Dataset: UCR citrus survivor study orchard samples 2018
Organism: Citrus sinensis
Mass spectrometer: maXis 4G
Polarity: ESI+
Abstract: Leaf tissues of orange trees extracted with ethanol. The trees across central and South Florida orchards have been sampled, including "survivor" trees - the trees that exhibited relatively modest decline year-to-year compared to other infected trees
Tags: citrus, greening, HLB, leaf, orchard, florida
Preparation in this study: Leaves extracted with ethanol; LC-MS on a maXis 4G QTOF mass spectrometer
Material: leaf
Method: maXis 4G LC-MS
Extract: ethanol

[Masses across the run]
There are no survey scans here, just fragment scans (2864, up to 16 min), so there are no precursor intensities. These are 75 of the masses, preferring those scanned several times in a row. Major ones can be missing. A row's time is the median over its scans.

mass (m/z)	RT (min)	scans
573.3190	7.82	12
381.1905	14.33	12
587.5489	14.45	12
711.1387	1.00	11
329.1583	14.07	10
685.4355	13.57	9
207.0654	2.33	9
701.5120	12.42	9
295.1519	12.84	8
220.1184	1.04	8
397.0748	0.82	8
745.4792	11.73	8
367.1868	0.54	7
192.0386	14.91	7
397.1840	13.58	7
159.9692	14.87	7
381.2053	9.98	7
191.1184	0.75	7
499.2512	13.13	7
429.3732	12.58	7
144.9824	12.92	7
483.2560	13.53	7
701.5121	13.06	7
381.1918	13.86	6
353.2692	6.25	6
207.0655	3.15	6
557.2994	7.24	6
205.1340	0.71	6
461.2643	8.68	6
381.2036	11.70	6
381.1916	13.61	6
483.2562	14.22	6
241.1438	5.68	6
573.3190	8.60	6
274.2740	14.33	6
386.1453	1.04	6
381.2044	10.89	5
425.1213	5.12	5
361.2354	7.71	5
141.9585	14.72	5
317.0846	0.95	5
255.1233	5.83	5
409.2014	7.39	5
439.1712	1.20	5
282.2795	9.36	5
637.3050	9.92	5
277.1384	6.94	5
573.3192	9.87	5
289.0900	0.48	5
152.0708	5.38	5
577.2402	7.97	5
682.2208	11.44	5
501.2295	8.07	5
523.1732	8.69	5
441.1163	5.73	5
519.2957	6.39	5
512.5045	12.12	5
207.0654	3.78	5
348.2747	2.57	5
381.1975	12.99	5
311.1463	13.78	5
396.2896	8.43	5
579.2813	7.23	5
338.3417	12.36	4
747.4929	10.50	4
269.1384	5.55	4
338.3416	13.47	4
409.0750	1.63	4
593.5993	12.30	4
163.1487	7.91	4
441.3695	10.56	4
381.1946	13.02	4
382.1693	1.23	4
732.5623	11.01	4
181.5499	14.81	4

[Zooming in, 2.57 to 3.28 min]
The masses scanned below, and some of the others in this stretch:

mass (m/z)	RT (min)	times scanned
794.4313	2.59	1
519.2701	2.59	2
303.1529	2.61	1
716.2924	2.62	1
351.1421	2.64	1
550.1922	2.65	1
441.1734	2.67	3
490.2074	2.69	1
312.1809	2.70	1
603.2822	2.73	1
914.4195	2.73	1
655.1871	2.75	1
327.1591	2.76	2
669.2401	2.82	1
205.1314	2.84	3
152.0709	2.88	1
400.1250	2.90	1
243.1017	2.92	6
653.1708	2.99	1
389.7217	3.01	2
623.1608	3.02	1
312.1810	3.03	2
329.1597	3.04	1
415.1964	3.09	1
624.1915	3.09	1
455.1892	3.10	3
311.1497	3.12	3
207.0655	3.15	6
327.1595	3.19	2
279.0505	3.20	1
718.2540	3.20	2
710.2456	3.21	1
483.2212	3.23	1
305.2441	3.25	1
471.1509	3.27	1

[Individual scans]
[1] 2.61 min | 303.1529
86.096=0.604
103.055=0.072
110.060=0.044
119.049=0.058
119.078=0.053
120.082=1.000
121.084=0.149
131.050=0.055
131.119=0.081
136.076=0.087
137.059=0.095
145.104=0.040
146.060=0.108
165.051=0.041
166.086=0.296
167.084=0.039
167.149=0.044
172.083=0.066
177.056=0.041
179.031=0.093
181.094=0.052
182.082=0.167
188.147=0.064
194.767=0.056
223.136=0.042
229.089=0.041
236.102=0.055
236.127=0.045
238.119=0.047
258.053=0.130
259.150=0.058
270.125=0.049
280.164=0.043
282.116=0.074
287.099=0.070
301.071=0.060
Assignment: Low-mass fragments fit 136.076 C8H10NO+, 103.055 C8H7+, 86.096 C5H12N+.

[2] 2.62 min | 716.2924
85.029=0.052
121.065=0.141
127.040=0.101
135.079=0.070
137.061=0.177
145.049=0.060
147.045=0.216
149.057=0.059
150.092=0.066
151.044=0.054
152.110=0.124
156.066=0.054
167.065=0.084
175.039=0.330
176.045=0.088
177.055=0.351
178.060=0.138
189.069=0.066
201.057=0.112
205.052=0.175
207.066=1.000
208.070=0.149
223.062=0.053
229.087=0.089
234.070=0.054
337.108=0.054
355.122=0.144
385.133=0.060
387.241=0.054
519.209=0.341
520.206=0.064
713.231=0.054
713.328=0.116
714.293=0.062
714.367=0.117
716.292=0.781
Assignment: Ion formula probably C36H46NO14+. Estimated probability 0.71.
Peak assignments:
716.292 C36H46NO14+ precursor
519.209 C23H35O13+
385.133 C14H25O12+
355.122 C23H17NO3+•
337.108 C20H17O5+
207.066 C11H11O4+
189.069 C15H9+
177.055 C10H9O3+
175.039 C10H7O3+
156.066 C7H10NO3+
150.092 C9H12NO+
147.045 C9H7O2+
145.049 C6H9O4+
127.040 C6H7O3+
121.065 C8H9O+
85.029 C4H5O2+

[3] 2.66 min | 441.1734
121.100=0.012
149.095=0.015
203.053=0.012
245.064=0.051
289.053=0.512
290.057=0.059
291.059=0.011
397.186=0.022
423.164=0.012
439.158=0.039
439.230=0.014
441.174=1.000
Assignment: Ion C19H30NaO10+, likely [M+Na]+ of C19H30O10; structure open. Estimated probability 0.99.
Peak assignments:
441.174 C19H30NaO10+ precursor
289.053 C9H14NaO9+
245.064 C8H14NaO7+

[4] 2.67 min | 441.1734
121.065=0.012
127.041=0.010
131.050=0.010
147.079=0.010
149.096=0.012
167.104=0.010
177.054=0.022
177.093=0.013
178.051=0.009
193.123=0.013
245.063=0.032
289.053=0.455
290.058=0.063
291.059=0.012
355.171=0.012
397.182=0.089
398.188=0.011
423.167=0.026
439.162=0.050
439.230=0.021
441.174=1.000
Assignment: Ion C19H30NaO10+, likely [M+Na]+ of C19H30O10; structure open. Estimated probability 0.94.
Peak assignments:
441.174 C19H30NaO10+ precursor
397.182 C18H30NaO8+ loss of CO2
289.053 C9H14NaO9+
245.063 C8H14NaO7+
177.054 C10H9O3+
Ranked candidates for C19H30O10 [M+Na]+:
17% CC(C)C1=CC(OC2OC(COC(=O)CC(=O)O)C(O)C(O)C2O)C(C)(O)CC1
5% C=CC(C)(O)CCC=C(C)COC1OC(COC(=O)CC(=O)O)C(O)C(O)C1O (in silico)
78% not listed

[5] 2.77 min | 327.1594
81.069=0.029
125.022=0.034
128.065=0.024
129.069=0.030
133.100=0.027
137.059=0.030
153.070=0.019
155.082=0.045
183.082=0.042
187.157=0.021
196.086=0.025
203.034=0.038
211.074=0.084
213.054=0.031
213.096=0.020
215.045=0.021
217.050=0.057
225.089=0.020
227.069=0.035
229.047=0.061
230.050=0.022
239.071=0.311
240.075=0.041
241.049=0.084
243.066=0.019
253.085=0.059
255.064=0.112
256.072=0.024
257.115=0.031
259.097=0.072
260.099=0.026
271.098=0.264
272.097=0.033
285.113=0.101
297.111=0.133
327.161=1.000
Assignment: Ion C20H23O4+, likely [M+H]+ of C20H22O4; structure open. Estimated probability 0.96.
Peak assignments:
327.161 C20H23O4+ precursor
297.111 C18H17O4+ loss of C2H6
285.113 C17H17O4+ loss of C3H6
271.098 C16H15O4+ loss of C4H8
259.097 C15H15O4+ loss of C5H8
253.085 C16H13O3+ loss of C4H10O
243.066 C14H11O4+ loss of C6H12
241.049 C14H9O4+ loss of C6H14
239.071 C15H11O3+ loss of C5H12O
217.050 C12H9O4+
203.034 C11H7O4+
153.070 C12H9+
137.059 C8H9O2+
133.100 C10H13+
129.069 C10H9+
81.069 C6H9+
Ranked candidates for C20H22O4 [M+H]+:
29% Dentatin, C=CC(C)(C)c1c2c(c(OC)c3ccc(=O)oc13)C=CC(C)(C)O2
17% C=CC(C)(C)c1c(OC)c2c(c3ccc(=O)oc13)OC(C)(C)C=C2
54% not listed

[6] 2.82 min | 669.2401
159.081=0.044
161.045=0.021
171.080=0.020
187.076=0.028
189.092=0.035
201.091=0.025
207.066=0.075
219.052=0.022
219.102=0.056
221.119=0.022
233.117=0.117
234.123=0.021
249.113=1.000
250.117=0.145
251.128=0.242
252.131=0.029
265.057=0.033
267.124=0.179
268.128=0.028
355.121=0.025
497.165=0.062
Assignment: Ion C31H41O16+, likely [M+H]+ of C31H40O16; structure open. Estimated probability 0.97.
Peak assignments:
497.165 C23H29O12+
251.128 C14H19O4+
249.113 C14H17O4+
233.117 C14H17O3+
219.102 C13H15O3+
207.066 C11H11O4+
159.081 C11H11O+
Ranked candidates for C31H40O16 [M+H]+:
16% COc1cc(C2c3c(cc(OC)c(O)c3OC)CC(CO)C2COC2OC(COC(=O)CC(=O)O)C(O)C(O)C2O)cc(OC)c1O (in silico)
4% COc1cc(C2c3c(cc(OC)c(O)c3OC)CC(COC3OC(COC(=O)CC(=O)O)C(O)C(O)C3O)C2CO)cc(OC)c1O (in silico)
80% not listed

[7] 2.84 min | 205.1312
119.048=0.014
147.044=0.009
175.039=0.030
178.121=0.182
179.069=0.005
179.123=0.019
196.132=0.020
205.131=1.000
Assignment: Composition C10H18N2NaO+; not identified further. Estimated probability 0.94.
Peak assignments:
205.131 C10H18N2NaO+ precursor
178.121 C9H17NNaO+ loss of HCN

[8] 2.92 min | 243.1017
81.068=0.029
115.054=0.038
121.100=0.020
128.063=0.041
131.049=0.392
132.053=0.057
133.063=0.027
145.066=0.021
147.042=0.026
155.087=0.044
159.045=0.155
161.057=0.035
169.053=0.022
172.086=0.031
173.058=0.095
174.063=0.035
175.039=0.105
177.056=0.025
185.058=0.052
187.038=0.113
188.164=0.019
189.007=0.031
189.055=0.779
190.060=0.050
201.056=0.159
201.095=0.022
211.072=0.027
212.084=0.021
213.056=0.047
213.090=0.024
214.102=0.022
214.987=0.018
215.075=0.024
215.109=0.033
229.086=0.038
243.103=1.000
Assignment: Composition C15H15O3+; not identified further. Estimated probability 1.00. Class: Coumarins and derivatives.
Peak assignments:
243.103 C15H15O3+ precursor
229.086 C14H13O3+ loss of CH2
201.056 C12H9O3+ loss of C3H6
189.055 C11H9O3+ loss of C4H6
175.039 C10H7O3+ loss of C5H8
159.045 C10H7O2+ loss of C5H8O
131.049 C9H7O+
115.054 C9H7+

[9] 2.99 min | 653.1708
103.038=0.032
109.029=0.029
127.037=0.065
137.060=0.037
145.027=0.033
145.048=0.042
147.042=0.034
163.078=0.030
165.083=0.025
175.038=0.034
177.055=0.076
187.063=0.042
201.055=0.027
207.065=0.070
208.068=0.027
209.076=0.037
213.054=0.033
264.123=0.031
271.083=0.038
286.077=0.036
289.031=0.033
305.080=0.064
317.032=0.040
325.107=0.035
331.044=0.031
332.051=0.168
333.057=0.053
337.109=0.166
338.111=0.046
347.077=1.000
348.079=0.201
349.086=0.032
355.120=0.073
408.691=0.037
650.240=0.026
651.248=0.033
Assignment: Ion C29H33O17+, likely [M+H]+ of C29H32O17; structure open. Estimated probability 0.92.
Peak assignments:
347.077 C17H15O8+
337.109 C20H17O5+
305.080 C19H13O4+
207.065 C11H11O4+
177.055 C10H9O3+
Ranked candidates for C29H32O17 [M+H]+:
29% COc1cc(-c2oc3c(OC)c(O)cc(O)c3c(=O)c2OC2OC(COC(=O)CC(C)(O)CC(=O)O)C(O)C(O)C2O)ccc1O
7% COc1cc(-c2oc3cc(O)c(OC)c(O)c3c(=O)c2OC2OC(COC(=O)CC(C)(O)CC(=O)O)C(O)C(O)C2O)ccc1O (in silico)
64% not listed

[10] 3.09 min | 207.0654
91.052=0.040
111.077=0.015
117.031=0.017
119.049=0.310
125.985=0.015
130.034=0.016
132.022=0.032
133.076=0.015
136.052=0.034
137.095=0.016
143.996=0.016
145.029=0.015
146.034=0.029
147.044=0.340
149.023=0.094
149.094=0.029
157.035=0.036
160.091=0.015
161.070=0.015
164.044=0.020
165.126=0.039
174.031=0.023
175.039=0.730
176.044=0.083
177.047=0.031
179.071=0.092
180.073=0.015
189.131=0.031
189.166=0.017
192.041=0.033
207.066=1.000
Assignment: Composition C11H11O4+; not identified further. Estimated probability 1.00. Class: Cinnamic acids and derivatives. May be an in-source fragment.
Peak assignments:
207.066 C11H11O4+ precursor
179.071 C10H11O3+ loss of CO
175.039 C10H7O3+ loss of CH4O
149.023 C8H5O3+ loss of C3H6O
147.044 C9H7O2+ loss of C2H4O2
119.049 C8H7O+ loss of C3H4O3

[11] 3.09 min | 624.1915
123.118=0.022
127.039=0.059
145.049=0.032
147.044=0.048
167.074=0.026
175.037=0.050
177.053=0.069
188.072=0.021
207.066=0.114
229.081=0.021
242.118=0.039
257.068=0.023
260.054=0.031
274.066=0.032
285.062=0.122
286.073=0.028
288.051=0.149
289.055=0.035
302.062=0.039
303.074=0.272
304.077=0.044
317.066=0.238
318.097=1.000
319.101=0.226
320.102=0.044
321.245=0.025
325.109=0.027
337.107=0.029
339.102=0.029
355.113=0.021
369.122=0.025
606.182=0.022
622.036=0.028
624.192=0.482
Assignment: Ion formula probably C28H34NO15+. Estimated probability 0.81.
Peak assignments:
624.192 C28H34NO15+ precursor
318.097 C16H16NO6+
317.066 C16H13O7+
303.074 C15H13NO6+•
288.051 C14H10NO6+
285.062 C15H11NO5+•
207.066 C11H11O4+
147.044 C9H7O2+
127.039 C6H7O3+

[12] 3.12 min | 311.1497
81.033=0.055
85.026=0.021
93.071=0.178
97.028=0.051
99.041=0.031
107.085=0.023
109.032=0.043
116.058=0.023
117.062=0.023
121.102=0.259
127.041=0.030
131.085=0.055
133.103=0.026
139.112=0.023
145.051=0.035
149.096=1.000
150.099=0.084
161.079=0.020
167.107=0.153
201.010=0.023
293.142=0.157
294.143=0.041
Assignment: Composition C16H23O6+; not identified further. Estimated probability 1.00.
Peak assignments:
167.107 C10H15O2+
149.096 C10H13O+
131.085 C10H11+
121.102 C9H13+
97.028 C5H5O2+
93.071 C7H9+
81.033 C5H5O+
Ranked candidates for C16H26O8 [M+H-2H2O]+:
9% CC(C)(O)C1CC=C(C(=O)OCC(O)C(O)C(O)C(O)C=O)CC1
5% Eucalmaidin a, CC(C)(O)C1CC=C(C(=O)OCC2OC(O)C(O)C(O)C2O)CC1
86% not listed

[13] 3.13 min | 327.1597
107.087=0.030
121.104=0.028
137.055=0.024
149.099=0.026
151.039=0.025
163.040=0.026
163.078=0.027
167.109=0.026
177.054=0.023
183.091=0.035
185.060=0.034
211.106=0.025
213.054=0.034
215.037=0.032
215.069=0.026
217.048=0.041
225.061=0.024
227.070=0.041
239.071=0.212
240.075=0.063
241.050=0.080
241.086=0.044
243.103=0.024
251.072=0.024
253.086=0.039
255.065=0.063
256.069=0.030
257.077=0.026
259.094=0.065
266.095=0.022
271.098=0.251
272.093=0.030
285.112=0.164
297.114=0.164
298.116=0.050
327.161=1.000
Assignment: Ion C20H23O4+, likely [M+H]+ of C20H22O4; structure open. Estimated probability 0.94.
Peak assignments:
327.161 C20H23O4+ precursor
285.112 C17H17O4+ loss of C3H6
271.098 C16H15O4+ loss of C4H8
255.065 C15H11O4+ loss of C5H12
253.086 C16H13O3+ loss of C4H10O
243.103 C15H15O3+ loss of C5H8O
241.086 C15H13O3+ loss of C5H10O
241.050 C14H9O4+ loss of C6H14
239.071 C15H11O3+ loss of C5H12O
227.070 C14H11O3+
213.054 C13H9O3+
185.060 C12H9O2+
177.054 C10H9O3+
151.039 C8H7O3+
Ranked candidates for C20H22O4 [M+H]+:
29% Dentatin, C=CC(C)(C)c1c2c(c(OC)c3ccc(=O)oc13)C=CC(C)(C)O2
17% C=CC(C)(C)c1c(OC)c2c(c3ccc(=O)oc13)OC(C)(C)C=C2
54% not listed

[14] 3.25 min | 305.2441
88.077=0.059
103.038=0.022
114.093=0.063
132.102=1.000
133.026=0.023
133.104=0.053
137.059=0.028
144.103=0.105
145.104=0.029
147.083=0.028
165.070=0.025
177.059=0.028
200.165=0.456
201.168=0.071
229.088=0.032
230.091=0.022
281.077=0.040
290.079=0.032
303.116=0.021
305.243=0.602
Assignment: Formula candidates: C15H33N2O4+, score 0.18. Low-mass fragments fit 132.102 C6H14NO2+.

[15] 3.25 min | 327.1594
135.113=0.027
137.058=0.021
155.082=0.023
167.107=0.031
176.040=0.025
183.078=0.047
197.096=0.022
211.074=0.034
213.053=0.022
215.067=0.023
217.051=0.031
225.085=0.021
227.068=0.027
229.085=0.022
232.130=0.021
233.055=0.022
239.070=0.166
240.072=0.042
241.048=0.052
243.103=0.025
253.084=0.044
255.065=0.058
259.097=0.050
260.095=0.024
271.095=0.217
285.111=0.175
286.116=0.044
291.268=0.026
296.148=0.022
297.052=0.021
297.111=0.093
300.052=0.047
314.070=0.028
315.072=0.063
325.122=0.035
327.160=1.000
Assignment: Composition C20H23O4+; not identified further. A better scan would help confirm this.

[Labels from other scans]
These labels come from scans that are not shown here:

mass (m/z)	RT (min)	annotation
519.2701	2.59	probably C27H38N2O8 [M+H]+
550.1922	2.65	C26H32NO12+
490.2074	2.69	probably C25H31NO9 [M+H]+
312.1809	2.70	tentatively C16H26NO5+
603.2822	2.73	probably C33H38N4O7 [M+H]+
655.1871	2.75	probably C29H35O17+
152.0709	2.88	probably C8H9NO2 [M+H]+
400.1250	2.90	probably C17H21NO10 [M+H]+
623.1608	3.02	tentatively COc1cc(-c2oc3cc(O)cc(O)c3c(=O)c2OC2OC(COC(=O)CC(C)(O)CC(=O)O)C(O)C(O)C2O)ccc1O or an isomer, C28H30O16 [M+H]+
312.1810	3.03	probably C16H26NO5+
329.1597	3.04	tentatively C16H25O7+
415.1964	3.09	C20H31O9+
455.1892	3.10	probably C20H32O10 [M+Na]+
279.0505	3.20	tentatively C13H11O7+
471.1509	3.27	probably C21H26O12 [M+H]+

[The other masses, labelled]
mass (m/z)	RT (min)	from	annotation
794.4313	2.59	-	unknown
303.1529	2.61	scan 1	unknown
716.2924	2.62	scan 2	tentatively C36H46NO14+
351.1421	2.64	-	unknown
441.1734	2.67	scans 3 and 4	probably C19H30O10 [M+Na]+
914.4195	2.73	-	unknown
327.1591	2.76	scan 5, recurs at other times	probably C20H22O4 [M+H]+ (perhaps background, or a peak's tail)
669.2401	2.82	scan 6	probably C31H40O16 [M+H]+
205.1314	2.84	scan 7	C10H18N2NaO+
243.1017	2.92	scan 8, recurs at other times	C15H15O3+ (perhaps background, or a peak's tail)
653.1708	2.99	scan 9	probably C29H32O17 [M+H]+
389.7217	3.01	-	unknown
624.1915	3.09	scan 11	tentatively C28H34NO15+
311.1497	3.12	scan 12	C16H23O6+
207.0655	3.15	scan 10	C11H11O4+
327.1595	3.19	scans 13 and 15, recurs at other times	probably C20H22O4 [M+H]+ (perhaps background, or a peak's tail)
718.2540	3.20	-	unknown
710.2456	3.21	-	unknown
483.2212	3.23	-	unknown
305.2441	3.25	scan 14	unknown